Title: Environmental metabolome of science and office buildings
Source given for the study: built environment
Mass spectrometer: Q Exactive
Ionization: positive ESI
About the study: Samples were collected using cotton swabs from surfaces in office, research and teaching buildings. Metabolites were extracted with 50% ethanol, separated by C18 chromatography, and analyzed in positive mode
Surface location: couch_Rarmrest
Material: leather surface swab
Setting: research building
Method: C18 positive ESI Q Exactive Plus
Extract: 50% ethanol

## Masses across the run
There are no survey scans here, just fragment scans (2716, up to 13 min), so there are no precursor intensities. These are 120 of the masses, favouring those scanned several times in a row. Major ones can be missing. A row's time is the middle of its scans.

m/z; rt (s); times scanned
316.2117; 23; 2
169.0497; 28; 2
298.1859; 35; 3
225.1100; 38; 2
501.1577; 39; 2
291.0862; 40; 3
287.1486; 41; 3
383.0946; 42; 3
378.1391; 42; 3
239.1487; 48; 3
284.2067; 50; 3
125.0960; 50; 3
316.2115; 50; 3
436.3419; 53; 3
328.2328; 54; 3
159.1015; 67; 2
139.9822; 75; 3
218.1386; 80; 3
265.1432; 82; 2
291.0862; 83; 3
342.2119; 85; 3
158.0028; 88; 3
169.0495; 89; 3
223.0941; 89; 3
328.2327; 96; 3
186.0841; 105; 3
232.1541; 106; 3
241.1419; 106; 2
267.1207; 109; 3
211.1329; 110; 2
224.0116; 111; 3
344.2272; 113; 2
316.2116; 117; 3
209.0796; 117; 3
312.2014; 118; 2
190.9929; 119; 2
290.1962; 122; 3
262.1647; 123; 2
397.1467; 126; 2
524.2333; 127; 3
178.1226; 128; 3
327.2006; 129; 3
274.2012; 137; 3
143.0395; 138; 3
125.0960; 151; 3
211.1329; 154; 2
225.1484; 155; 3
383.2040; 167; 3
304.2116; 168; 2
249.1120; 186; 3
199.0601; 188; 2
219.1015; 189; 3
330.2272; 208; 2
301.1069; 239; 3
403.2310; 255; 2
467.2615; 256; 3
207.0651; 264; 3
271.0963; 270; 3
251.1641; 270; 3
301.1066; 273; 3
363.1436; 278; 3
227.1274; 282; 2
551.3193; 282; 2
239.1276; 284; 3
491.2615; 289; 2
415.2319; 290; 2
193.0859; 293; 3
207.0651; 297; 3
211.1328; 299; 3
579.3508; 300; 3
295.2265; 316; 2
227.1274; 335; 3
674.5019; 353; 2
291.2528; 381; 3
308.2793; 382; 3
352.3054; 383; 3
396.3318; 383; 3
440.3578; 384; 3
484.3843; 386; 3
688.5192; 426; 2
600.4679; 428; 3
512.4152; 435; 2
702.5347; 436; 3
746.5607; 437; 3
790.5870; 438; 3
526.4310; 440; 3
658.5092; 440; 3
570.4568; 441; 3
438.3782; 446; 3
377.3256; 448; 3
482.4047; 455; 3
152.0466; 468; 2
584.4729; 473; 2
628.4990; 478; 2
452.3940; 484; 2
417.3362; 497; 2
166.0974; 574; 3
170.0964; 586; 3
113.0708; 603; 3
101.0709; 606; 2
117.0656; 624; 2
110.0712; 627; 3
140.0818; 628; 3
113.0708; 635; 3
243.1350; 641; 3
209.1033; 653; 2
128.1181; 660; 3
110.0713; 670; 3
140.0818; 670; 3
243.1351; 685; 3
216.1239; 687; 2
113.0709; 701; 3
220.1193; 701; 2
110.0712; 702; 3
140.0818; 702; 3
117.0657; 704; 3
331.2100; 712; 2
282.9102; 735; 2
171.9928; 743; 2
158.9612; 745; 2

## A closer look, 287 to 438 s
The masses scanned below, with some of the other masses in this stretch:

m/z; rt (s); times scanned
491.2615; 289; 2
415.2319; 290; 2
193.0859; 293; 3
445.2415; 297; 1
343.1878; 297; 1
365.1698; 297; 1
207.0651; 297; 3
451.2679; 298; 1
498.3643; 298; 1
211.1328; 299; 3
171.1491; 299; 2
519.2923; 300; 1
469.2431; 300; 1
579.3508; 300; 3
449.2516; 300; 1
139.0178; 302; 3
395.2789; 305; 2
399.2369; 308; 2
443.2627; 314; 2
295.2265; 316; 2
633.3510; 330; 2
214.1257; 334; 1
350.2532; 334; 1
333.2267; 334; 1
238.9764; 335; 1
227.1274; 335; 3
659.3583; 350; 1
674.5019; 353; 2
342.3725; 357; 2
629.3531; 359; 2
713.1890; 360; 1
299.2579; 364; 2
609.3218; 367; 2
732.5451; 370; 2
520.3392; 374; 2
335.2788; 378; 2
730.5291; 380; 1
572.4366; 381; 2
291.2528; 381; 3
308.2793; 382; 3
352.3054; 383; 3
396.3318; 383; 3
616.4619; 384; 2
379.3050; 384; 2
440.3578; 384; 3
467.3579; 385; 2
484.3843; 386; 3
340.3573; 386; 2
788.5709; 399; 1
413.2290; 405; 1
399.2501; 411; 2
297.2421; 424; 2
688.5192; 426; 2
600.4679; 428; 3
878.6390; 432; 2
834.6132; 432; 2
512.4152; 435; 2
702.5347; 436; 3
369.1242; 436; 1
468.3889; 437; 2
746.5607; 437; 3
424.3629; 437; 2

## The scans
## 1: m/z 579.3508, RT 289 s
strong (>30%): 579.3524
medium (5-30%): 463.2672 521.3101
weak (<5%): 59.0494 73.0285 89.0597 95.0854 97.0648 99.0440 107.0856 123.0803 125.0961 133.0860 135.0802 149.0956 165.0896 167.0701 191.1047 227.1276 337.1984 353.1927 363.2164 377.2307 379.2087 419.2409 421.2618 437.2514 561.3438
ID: Ranked ion formulas (unconfirmed): C30H52NaO9+, score 0.52. Top candidate: [M+Na]+ of C30H52O9. Under C30H52NaO9+: assigned ions: 463.2672 C24H40NaO7+, 437.2514 C22H38NaO7+, 419.2409 C22H36NaO6+, 379.2087 C19H32NaO6+, 363.2164 C21H31O5+, 353.1927 C17H30NaO6+, 337.1984 C17H30NaO5+, 227.1276 C12H19O4+, 191.1047 C10H16NaO2+, 167.0701 C9H11O3+, 149.0956 C10H13O+, 135.0802 C9H11O+, 133.0860 C6H13O3+, 125.0961 C8H13O+, 123.0803 C8H11O+, 107.0856 C8H11+, 99.0440 C5H7O2+, 97.0648 C6H9O+, 95.0854 C7H11+, 89.0597 C4H9O2+, 73.0285 C3H5O2+, 59.0494 C3H7O+.

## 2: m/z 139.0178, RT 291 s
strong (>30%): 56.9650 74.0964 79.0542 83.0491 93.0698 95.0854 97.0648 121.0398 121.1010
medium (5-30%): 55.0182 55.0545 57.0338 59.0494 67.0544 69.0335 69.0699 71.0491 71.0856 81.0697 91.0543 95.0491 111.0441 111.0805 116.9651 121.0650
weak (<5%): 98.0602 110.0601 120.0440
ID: Small ions: 59.0494 C3H7O+, 57.0338 C3H5O+, 55.0545 C4H7+.

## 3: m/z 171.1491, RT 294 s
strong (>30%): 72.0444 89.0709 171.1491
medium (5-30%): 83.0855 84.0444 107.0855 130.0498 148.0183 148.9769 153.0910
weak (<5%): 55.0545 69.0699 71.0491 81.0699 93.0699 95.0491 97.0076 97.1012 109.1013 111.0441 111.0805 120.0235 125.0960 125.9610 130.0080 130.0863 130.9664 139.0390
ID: Likely formula C9H18N2O ([M+H]+, ion C9H19N2O+).
Peak formulas, by exact mass: 171.1491 C9H19N2O+ precursor; 125.0960 C8H13O+ (CH6N2 lost); 111.0805 C7H11O+ (C2H8N2 lost); 109.1013 C8H13+ (CH6N2O lost); 107.0855 C8H11+; 97.1012 C7H13+ (C2H6N2O lost); 93.0699 C7H9+; 89.0709 C3H9N2O+ (C6H10 lost); 84.0444 C4H6NO+ (C5H13N lost); 83.0855 C6H11+ (C3H8N2O lost); 72.0444 C3H6NO+ (C6H13N lost); 69.0699 C5H9+; 55.0545 C4H7+
Chance of each structure for C9H18N2O [M+H]+: 3-Cyclohexyl-1,1-dimethylurea, CN(C)C(=O)NC1CCCCC1 0.14; other 0.86

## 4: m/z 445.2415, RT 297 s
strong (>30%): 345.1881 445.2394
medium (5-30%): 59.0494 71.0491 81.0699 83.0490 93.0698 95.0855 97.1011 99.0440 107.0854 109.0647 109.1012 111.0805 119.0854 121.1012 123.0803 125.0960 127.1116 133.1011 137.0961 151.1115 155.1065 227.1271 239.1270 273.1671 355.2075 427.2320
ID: Precursor loses H2O to 427.2320. Small ions: 155.1065 C9H15O2+, 151.1115 C10H15O+, 137.0961 C9H13O+, 133.1011 C10H13+, 127.1116 C8H15O+, 125.0960 C8H13O+, 123.0803 C8H11O+, 121.1012 C9H13+, 119.0854 C9H11+, 111.0805 C7H11O+, 109.1012 C8H13+, 109.0647 C7H9O+, 107.0854 C8H11+, 99.0440 C5H7O2+, 97.1011 C7H13+, 95.0855 C7H11+, 93.0698 C7H9+, 83.0490 C5H7O+, 81.0699 C6H9+, 71.0491 C4H7O+, 59.0494 C3H7O+.

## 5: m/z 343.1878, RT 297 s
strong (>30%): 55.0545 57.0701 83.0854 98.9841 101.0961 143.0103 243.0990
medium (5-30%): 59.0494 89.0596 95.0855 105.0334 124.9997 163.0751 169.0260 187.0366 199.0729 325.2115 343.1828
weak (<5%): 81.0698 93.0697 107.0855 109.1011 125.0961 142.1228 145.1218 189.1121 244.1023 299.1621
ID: [M+H]+ of C14H31O7P; a weak lead is bis(2-butoxyethyl) 2-hydroxyethyl phosphate, CCCCOCCOP(=O)(OCCO)OCCOCCCC or something close to it.
Peak formulas, by exact mass: 243.0990 C8H20O6P+; 199.0729 C6H16O5P+; 187.0366 C4H12O6P+; 169.0260 C4H10O5P+; 163.0751 C10H11O2+; 143.0103 C2H8O5P+; 124.9997 C2H6O4P+; 107.0855 C8H11+; 105.0334 C7H5O+; 101.0961 C6H13O+; 98.9841 H4O4P+; 95.0855 C7H11+; 89.0596 C4H9O2+; 83.0854 C6H11+; 59.0494 C3H7O+; 57.0701 C4H9+; 55.0545 C4H7+
Chance of each structure for C14H31O7P [M+H]+: bis(2-butoxyethyl) 2-hydroxyethyl phosphate, CCCCOCCOP(=O)(OCCO)OCCOCCCC 0.23; CCCCOCCOCCOP(=O)(O)OCCOCCCC (in silico) 0.05; other 0.72

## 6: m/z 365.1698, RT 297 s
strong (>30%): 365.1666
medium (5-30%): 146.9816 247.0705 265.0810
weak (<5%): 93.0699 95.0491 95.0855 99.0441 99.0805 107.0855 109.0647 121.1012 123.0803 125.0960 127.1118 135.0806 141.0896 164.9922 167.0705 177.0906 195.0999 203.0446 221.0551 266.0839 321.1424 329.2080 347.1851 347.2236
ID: Elutes with scan 5, and together they fit one molecule, C14H31O7P, as [M+H]+ there and [M+Na]+ here. Without that clue: Small ions: 167.0705 C9H11O3+, 135.0806 C9H11O+, 127.1118 C8H15O+, 125.0960 C8H13O+, 123.0803 C8H11O+, 121.1012 C9H13+, 109.0647 C7H9O+, 107.0855 C8H11+, 99.0805 C6H11O+, 99.0441 C5H7O2+, 95.0855 C7H11+, 95.0491 C6H7O+, 93.0699 C7H9+. Ranked ion formulas (unconfirmed): C14H31NaO7P+, score 0.34.

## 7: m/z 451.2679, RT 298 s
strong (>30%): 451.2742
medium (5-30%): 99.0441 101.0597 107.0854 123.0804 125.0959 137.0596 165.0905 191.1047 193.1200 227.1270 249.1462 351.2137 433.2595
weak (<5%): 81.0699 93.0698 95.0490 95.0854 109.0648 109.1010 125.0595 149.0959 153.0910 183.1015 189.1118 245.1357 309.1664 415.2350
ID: Small ions: 153.0910 C9H13O2+, 149.0959 C10H13O+, 137.0596 C8H9O2+, 125.0959 C8H13O+, 125.0595 C7H9O2+, 123.0804 C8H11O+, 109.1010 C8H13+, 109.0648 C7H9O+, 107.0854 C8H11+, 101.0597 C5H9O2+, 99.0441 C5H7O2+, 95.0854 C7H11+, 95.0490 C6H7O+, 93.0698 C7H9+, 81.0699 C6H9+. Ranked ion formulas (unconfirmed): C23H40NaO7+, score 0.30.

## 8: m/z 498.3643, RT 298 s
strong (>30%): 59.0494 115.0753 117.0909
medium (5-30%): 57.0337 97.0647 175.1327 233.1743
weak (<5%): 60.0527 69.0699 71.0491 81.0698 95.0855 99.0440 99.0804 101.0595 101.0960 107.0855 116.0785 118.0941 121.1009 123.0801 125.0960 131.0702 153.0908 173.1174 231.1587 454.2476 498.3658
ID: Likely formula C24H48O9 ([M+NH4]+, ion C24H52NO9+).
Peak formulas, by exact mass: 498.3658 C24H52NO9+ precursor; 233.1743 C12H25O4+; 175.1327 C9H19O3+; 173.1174 C9H17O3+; 117.0909 C6H13O2+; 115.0753 C6H11O2+; 97.0647 C6H9O+; 59.0494 C3H7O+; 57.0337 C3H5O+

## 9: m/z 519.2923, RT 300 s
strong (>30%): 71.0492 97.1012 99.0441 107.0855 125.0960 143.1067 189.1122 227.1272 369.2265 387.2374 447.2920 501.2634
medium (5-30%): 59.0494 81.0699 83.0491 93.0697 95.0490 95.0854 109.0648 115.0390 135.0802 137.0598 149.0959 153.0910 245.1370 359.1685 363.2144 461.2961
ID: Comes out with scan 8, and together they fit one molecule, C24H48O9, as [M+NH4]+ there and [M+K]+ here. Going by this scan only: Small ions: 153.0910 C9H13O2+, 149.0959 C10H13O+, 143.1067 C8H15O2+, 137.0598 C8H9O2+, 135.0802 C9H11O+, 125.0960 C8H13O+, 115.0390 C5H7O3+, 109.0648 C7H9O+, 107.0855 C8H11+, 99.0441 C5H7O2+, 97.1012 C7H13+, 95.0854 C7H11+, 95.0490 C6H7O+, 93.0697 C7H9+, 83.0491 C5H7O+, 81.0699 C6H9+, 71.0492 C4H7O+, 59.0494 C3H7O+. Ranked ion formulas (unconfirmed): C27H44NaO8+, score 0.31.

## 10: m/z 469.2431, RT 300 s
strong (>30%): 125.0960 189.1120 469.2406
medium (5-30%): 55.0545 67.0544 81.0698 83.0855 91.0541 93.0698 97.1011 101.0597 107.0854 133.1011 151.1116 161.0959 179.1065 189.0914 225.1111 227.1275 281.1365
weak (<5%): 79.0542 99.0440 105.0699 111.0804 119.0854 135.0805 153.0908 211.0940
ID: Ion formula probably C24H37O9+.
Peak formulas, by exact mass: 469.2406 C24H37O9+ precursor; 227.1275 C12H19O4+; 225.1111 C12H17O4+; 189.1120 C9H17O4+; 189.0914 C12H13O2+; 179.1065 C11H15O2+; 161.0959 C11H13O+; 153.0908 C9H13O2+; 151.1116 C10H15O+; 135.0805 C9H11O+; 133.1011 C10H13+; 125.0960 C8H13O+; 119.0854 C9H11+; 111.0804 C7H11O+; 107.0854 C8H11+; 105.0699 C8H9+; 101.0597 C5H9O2+; 99.0440 C5H7O2+; 97.1011 C7H13+; 93.0698 C7H9+; 91.0541 C7H7+; 83.0855 C6H11+; 81.0698 C6H9+; 79.0542 C6H7+; 67.0544 C5H7+; 55.0545 C4H7+

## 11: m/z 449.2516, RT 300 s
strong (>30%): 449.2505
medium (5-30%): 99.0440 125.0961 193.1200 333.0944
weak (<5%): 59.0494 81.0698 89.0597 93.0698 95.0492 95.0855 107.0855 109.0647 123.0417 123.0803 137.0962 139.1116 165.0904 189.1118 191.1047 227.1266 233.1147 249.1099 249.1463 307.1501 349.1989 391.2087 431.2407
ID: Ion formula probably C23H38NaO7+. This scan alone may not settle the call.
Peak formulas, by exact mass: 449.2505 C23H38NaO7+ precursor; 431.2407 C23H36NaO6+ (H2O lost); 391.2087 C20H32NaO6+ (C3H6O lost); 349.1989 C18H30NaO5+; 249.1463 C13H22NaO3+; 249.1099 C12H18NaO4+; 233.1147 C12H18NaO3+; 193.1200 C10H18NaO2+; 191.1047 C10H16NaO2+; 189.1118 C9H17O4+; 165.0904 C10H13O2+; 139.1116 C9H15O+; 137.0962 C9H13O+; 125.0961 C8H13O+; 123.0803 C8H11O+; 123.0417 C5H8NaO2+; 109.0647 C7H9O+; 107.0855 C8H11+; 99.0440 C5H7O2+; 95.0855 C7H11+; 95.0492 C6H7O+; 93.0698 C7H9+; 89.0597 C4H9O2+; 81.0698 C6H9+; 59.0494 C3H7O+

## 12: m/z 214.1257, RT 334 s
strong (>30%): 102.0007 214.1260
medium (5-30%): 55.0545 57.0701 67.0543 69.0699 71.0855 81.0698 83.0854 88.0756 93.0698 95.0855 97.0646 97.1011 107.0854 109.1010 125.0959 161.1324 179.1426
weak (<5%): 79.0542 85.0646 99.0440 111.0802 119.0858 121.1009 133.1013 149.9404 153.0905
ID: Tentatively Octhilinone, CCCCCCCCn1sccc1=O (C11H19NOS, [M+H]+). The call may need more than this one scan.
Peak formulas, by exact mass: 214.1260 C11H20NOS+ precursor; 125.0959 C8H13O+ (C3H7NS lost); 111.0802 C7H11O+; 109.1010 C8H13+; 107.0854 C8H11+; 102.0007 C3H4NOS+; 97.1011 C7H13+; 97.0646 C6H9O+; 95.0855 C7H11+; 93.0698 C7H9+; 88.0756 C4H10NO+; 85.0646 C5H9O+; 83.0854 C6H11+; 81.0698 C6H9+; 71.0855 C5H11+; 69.0699 C5H9+; 67.0543 C5H7+; 57.0701 C4H9+; 55.0545 C4H7+
Chance of each structure for C11H19NOS [M+H]+: Octhilinone, CCCCCCCCn1sccc1=O 0.66; other 0.34

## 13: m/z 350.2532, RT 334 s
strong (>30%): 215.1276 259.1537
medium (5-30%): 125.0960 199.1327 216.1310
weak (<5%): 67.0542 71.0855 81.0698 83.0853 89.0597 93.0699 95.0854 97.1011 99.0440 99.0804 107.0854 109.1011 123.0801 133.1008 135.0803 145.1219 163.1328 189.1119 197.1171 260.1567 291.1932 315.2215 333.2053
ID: The ion is C17H36NO6+. Some main peaks are unassigned, so the spectrum may be mixed.

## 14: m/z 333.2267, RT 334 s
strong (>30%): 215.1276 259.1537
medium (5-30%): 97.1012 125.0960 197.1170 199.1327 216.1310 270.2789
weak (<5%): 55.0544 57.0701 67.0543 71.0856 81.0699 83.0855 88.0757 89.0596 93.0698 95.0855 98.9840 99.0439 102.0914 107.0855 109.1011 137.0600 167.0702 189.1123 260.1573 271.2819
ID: Likely formula C17H32O6 ([M+H]+, ion C17H33O6+).
Peak formulas, by exact mass: 259.1537 C13H23O5+ (C4H10O lost); 215.1276 C11H19O4+; 199.1327 C11H19O3+; 125.0960 C8H13O+; 107.0855 C8H11+; 97.1012 C7H13+; 83.0855 C6H11+

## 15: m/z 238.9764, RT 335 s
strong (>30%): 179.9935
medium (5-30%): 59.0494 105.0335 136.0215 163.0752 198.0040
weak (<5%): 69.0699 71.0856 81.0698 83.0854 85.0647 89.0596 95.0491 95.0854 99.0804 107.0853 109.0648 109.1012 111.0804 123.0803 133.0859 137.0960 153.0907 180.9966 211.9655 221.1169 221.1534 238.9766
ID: Tentatively 2-(Thiocyanomethylthio)benzothiazole, N#CSCSc1nc2ccccc2s1 (C9H6N2S3, [M+H]+).
Peak formulas, by exact mass: 238.9766 C9H7N2S3+ precursor; 179.9935 C8H6NS2+ (CHNS lost); 136.0215 C7H6NS+
Chance of each structure for C9H6N2S3 [M+H]+: 2-(Thiocyanomethylthio)benzothiazole, N#CSCSc1nc2ccccc2s1 0.58; other 0.42

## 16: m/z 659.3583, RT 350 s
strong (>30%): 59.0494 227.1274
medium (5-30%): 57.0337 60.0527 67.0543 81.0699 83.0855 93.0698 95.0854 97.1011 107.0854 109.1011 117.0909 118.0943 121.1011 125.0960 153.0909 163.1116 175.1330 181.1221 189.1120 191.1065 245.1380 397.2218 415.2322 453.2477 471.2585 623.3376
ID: Precursor loses 2 H2O to 623.3376. Small ions: 163.1116 C11H15O+, 125.0960 C8H13O+, 121.1011 C9H13+, 117.0909 C6H13O2+, 109.1011 C8H13+, 107.0854 C8H11+, 97.1011 C7H13+, 95.0854 C7H11+, 93.0698 C7H9+, 83.0855 C6H11+, 81.0699 C6H9+, 67.0543 C5H7+, 59.0494 C3H7O+, 57.0337 C3H5O+. Ranked ion formulas (unconfirmed): C40H51O8+, score 0.37.

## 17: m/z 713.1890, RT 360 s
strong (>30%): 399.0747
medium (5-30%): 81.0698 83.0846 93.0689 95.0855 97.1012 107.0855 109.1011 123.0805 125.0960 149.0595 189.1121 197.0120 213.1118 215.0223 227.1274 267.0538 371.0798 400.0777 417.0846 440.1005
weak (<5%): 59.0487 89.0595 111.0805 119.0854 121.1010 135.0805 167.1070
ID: Small ions: 125.0960 C8H13O+, 123.0805 C8H11O+, 109.1011 C8H13+, 107.0855 C8H11+, 97.1012 C7H13+, 95.0855 C7H11+, 81.0698 C6H9+.

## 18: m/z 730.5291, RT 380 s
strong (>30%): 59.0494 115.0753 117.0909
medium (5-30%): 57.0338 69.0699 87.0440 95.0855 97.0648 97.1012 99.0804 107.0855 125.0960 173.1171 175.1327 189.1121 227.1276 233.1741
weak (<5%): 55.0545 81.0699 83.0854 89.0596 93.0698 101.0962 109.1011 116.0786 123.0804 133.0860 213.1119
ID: Likely formula C36H72O13 ([M+NH4]+, ion C36H76NO13+).
Peak formulas, by exact mass: 233.1741 C12H25O4+; 227.1276 C12H19O4+; 213.1119 C11H17O4+; 189.1121 C9H17O4+; 175.1327 C9H19O3+; 173.1171 C9H17O3+; 125.0960 C8H13O+; 117.0909 C6H13O2+; 115.0753 C6H11O2+; 109.1011 C8H13+; 107.0855 C8H11+; 101.0962 C6H13O+; 99.0804 C6H11O+; 97.1012 C7H13+; 97.0648 C6H9O+; 95.0855 C7H11+; 87.0440 C4H7O2+; 83.0854 C6H11+; 81.0699 C6H9+; 69.0699 C5H9+; 59.0494 C3H7O+; 57.0338 C3H5O+

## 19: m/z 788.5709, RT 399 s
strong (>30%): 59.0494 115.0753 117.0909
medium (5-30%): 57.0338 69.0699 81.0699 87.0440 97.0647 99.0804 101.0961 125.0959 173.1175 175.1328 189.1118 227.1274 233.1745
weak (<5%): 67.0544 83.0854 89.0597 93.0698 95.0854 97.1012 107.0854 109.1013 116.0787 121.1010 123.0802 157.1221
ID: Ion formula probably C39H82NO14+.
Peak formulas, by exact mass: 233.1745 C12H25O4+; 227.1274 C12H19O4+; 189.1118 C9H17O4+; 175.1328 C9H19O3+; 173.1175 C9H17O3+; 125.0959 C8H13O+; 117.0909 C6H13O2+; 115.0753 C6H11O2+; 107.0854 C8H11+; 101.0961 C6H13O+; 99.0804 C6H11O+; 97.0647 C6H9O+; 95.0854 C7H11+; 87.0440 C4H7O2+; 81.0699 C6H9+; 69.0699 C5H9+; 59.0494 C3H7O+; 57.0338 C3H5O+

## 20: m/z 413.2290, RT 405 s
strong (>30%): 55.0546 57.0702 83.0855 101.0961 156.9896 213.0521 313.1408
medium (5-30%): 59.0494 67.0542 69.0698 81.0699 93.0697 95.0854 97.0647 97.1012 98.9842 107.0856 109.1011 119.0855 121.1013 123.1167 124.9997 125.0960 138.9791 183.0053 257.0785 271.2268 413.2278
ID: Likely formula C18H37O8P ([M+H]+, ion C18H38O8P+). This scan alone may not settle the call.
Peak formulas, by exact mass: 413.2278 C18H38O8P+ precursor; 313.1408 C12H26O7P+; 271.2268 C16H31O3+; 257.0785 C8H18O7P+; 213.0521 C6H14O6P+; 183.0053 C4H8O6P+; 156.9896 C2H6O6P+; 138.9791 C2H4O5P+; 125.0960 C8H13O+; 124.9997 C2H6O4P+; 123.1167 C9H15+; 121.1013 C9H13+; 119.0855 C9H11+; 109.1011 C8H13+; 107.0856 C8H11+; 101.0961 C6H13O+; 98.9842 H4O4P+; 97.1012 C7H13+; 97.0647 C6H9O+; 95.0854 C7H11+; 93.0697 C7H9+; 83.0855 C6H11+; 81.0699 C6H9+; 69.0698 C5H9+; 67.0542 C5H7+; 59.0494 C3H7O+; 57.0702 C4H9+; 55.0546 C4H7+
Chance of each structure for C18H37O8P [M+H]+: CCCCOCCOP(=O)(OCCOCCCC)OCC(=O)OCCCC (in silico) 0.14; other 0.86

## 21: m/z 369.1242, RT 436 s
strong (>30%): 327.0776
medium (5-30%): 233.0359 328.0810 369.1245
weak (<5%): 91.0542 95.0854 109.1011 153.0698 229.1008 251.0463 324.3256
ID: Tentatively 2-Isopropylphenyl diphenyl phosphate, CC(C)c1ccccc1OP(=O)(Oc1ccccc1)Oc1ccccc1 (C21H21O4P, [M+H]+).
Peak formulas, by exact mass: 369.1245 C21H22O4P+ precursor; 327.0776 C18H16O4P+ (C3H6 lost); 233.0359 C12H10O3P+
Chance of each structure for C21H21O4P [M+H]+: 2-Isopropylphenyl diphenyl phosphate, CC(C)c1ccccc1OP(=O)(Oc1ccccc1)Oc1ccccc1 0.55; diphenyl (4-propan-2-ylphenyl) phosphate, CC(C)c1ccc(OP(=O)(Oc2ccccc2)Oc2ccccc2)cc1 0.16; other 0.29

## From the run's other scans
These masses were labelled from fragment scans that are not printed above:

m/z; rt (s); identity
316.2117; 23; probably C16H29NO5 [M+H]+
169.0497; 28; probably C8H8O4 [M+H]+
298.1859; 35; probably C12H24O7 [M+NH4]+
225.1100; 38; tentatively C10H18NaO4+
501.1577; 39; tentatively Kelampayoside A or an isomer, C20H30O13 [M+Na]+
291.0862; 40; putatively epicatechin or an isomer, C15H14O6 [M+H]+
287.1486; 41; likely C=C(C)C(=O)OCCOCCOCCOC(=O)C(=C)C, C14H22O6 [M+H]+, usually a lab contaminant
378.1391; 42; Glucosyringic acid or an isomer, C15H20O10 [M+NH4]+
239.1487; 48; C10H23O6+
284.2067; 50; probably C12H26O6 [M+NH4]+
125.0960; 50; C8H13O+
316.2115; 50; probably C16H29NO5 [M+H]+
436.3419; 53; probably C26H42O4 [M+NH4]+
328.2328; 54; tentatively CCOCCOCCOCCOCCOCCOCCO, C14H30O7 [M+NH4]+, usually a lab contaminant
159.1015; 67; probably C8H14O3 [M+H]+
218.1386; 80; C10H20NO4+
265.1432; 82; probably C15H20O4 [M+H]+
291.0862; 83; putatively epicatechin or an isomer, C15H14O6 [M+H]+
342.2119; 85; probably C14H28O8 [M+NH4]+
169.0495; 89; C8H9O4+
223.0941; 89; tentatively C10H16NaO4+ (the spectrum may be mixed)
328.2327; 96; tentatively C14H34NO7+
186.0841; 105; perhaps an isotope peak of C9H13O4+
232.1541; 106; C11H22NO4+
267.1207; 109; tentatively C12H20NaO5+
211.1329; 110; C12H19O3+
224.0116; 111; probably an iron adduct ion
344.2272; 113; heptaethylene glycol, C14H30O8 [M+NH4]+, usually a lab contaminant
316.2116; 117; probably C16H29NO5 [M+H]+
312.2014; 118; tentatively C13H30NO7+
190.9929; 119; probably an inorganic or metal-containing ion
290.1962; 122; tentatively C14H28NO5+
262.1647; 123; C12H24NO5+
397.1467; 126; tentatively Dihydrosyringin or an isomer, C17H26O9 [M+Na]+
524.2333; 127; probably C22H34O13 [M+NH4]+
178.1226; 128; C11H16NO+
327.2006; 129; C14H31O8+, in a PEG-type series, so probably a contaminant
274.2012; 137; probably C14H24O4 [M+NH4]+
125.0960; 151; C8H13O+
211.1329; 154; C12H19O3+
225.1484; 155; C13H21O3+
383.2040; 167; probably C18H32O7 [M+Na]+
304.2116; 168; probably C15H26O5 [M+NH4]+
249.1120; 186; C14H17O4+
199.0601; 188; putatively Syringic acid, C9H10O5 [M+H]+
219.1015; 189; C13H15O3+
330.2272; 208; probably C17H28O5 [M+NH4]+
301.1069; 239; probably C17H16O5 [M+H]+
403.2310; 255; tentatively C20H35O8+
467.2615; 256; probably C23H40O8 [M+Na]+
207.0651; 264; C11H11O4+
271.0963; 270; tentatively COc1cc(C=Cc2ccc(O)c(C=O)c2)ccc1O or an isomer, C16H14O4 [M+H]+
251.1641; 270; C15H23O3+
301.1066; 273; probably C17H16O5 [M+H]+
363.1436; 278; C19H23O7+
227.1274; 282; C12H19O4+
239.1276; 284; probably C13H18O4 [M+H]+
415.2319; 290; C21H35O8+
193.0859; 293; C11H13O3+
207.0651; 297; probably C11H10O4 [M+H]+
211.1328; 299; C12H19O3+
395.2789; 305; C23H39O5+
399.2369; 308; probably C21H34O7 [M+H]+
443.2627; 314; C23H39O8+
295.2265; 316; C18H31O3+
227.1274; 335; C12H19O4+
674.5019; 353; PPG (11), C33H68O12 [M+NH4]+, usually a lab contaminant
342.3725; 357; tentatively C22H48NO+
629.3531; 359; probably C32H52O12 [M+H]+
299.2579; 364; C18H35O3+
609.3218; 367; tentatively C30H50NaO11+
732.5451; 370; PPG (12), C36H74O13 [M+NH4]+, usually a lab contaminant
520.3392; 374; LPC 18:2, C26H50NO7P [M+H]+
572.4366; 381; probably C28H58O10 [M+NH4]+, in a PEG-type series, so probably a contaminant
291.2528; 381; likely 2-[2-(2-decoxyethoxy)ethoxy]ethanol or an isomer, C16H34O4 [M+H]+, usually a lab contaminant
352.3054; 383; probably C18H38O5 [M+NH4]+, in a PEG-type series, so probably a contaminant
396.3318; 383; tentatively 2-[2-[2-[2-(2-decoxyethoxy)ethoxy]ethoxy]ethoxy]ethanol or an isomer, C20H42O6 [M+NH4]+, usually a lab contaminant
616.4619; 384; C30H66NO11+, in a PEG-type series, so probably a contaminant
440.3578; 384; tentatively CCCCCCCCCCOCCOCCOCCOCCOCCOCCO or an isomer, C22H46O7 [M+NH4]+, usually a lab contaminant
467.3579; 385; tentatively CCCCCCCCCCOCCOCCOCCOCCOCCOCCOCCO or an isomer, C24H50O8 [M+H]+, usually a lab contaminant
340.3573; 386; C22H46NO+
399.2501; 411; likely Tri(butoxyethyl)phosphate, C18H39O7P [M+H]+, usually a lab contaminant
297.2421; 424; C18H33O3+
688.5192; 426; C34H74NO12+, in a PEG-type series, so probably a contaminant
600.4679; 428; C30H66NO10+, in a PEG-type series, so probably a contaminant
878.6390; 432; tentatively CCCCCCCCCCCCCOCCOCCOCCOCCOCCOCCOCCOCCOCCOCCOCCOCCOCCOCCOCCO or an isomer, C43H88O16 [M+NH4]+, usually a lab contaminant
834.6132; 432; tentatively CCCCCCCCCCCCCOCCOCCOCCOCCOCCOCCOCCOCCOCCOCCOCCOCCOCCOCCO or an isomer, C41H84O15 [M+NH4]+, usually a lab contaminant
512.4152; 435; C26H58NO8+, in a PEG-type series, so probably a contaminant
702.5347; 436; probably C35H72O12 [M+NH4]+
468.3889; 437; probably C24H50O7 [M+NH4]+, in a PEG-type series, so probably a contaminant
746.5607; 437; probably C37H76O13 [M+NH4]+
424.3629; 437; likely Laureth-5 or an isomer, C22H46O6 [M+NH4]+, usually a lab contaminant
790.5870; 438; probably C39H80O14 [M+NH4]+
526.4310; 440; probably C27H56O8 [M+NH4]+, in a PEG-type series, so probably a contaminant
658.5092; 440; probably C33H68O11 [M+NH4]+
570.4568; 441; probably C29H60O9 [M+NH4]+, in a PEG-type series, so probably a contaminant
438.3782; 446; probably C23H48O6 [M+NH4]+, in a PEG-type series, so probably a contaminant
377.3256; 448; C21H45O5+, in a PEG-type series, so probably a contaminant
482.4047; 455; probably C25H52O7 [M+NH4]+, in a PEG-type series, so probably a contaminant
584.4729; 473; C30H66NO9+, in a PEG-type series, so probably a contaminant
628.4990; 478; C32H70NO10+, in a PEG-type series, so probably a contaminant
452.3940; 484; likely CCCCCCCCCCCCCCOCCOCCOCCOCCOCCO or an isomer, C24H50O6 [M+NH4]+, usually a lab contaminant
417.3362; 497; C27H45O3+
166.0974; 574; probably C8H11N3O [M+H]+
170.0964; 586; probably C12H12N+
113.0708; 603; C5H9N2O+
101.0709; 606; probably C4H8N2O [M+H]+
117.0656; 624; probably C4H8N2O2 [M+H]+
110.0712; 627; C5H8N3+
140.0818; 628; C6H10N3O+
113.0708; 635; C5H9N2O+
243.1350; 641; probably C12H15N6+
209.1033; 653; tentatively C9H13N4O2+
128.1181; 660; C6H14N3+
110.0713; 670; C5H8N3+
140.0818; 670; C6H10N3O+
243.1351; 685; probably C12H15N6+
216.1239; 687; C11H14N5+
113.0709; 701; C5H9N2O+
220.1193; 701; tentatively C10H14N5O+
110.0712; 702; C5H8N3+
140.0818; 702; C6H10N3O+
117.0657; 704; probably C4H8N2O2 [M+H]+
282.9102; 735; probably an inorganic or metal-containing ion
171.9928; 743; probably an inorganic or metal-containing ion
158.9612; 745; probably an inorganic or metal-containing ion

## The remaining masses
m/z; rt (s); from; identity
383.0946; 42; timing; probably [M+Na]+ of the molecule that gives 378.1391 (Glucosyringic acid or an isomer)
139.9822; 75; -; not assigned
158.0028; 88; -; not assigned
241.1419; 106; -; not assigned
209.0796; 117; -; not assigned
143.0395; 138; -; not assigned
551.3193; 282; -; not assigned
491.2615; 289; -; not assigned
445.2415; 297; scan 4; not assigned
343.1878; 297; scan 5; tentatively bis(2-butoxyethyl) 2-hydroxyethyl phosphate or an isomer, C14H31O7P [M+H]+, usually a lab contaminant
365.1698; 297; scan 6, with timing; probably [M+Na]+ of the molecule that gives 343.1878 (tentatively bis(2-butoxyethyl) 2-hydroxyethyl phosphate or an isomer), usually a lab contaminant
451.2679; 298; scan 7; not assigned
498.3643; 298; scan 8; probably C24H48O9 [M+NH4]+
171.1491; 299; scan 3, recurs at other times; probably C9H18N2O [M+H]+ (perhaps background, or a peak's tail)
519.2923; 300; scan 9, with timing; probably [M+K]+ of the molecule that gives 498.3643 (C24H48O9)
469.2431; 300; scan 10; tentatively C24H37O9+
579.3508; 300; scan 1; not assigned
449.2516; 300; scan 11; tentatively C23H38NaO7+
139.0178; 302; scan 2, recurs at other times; not assigned (perhaps background, or a peak's tail)
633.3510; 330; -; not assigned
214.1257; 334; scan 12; tentatively Octhilinone, C11H19NOS [M+H]+, usually a lab contaminant
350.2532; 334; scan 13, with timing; probably [M+NH4]+ of the molecule that gives 333.2267 (C17H32O6)
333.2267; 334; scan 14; probably C17H32O6 [M+H]+
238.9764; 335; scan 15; tentatively 2-(Thiocyanomethylthio)benzothiazole, C9H6N2S3 [M+H]+
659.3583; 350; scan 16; not assigned
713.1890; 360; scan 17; not assigned
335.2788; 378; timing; probably [M+H]+ of the molecule that gives 352.3054 (C18H38O5), in a PEG-type series, so probably a contaminant
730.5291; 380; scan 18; probably C36H72O13 [M+NH4]+
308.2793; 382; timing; probably [M+NH4]+ of the molecule that gives 291.2528 (likely 2-[2-(2-decoxyethoxy)ethoxy]ethanol or an isomer), usually a lab contaminant
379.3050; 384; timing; probably [M+H]+ of the molecule that gives 396.3318 (C20H42O6), usually a lab contaminant
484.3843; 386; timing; probably [M+NH4]+ of the molecule that gives 467.3579 (tentatively CCCCCCCCCCOCCOCCOCCOCCOCCOCCOCCO or an isomer), usually a lab contaminant
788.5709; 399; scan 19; tentatively C39H82NO14+
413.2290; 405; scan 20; probably C18H37O8P [M+H]+
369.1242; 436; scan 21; tentatively 2-Isopropylphenyl diphenyl phosphate, C21H21O4P [M+H]+, usually a lab contaminant
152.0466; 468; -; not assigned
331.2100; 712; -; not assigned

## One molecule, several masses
- At 42 s, 2 masses probably come from one molecule, Glucosyringic acid or an isomer (C15H20O10): 378.1391 [M+NH4]+ and 383.0946 [M+Na]+.
- At 297 s, 2 masses probably come from one molecule, tentatively bis(2-butoxyethyl) 2-hydroxyethyl phosphate or an isomer (C14H31O7P), usually a lab contaminant: 343.1878 [M+H]+ and 365.1698 [M+Na]+.
- At 298 s, 2 masses probably come from one molecule, C24H48O9: 498.3643 [M+NH4]+ and 519.2923 [M+K]+.
- At 334 s, 2 masses probably come from one molecule, C17H32O6: 333.2267 [M+H]+ and 350.2532 [M+NH4]+.
- At 381 s, 2 masses probably come from one molecule, likely 2-[2-(2-decoxyethoxy)ethoxy]ethanol or an isomer (C16H34O4), usually a lab contaminant: 291.2528 [M+H]+ and 308.2793 [M+NH4]+.
- At 383 s, 2 masses probably come from one molecule, C18H38O5, in a PEG-type series, so probably a contaminant: 352.3054 [M+NH4]+ and 335.2788 [M+H]+.
- At 383 s, 2 masses probably come from one molecule, tentatively 2-[2-[2-[2-(2-decoxyethoxy)ethoxy]ethoxy]ethoxy]ethanol or an isomer (C20H42O6), usually a lab contaminant: 396.3318 [M+NH4]+ and 379.3050 [M+H]+.
- At 385 s, 2 masses probably come from one molecule, tentatively CCCCCCCCCCOCCOCCOCCOCCOCCOCCOCCO or an isomer (C24H50O8), usually a lab contaminant: 467.3579 [M+H]+ and 484.3843 [M+NH4]+.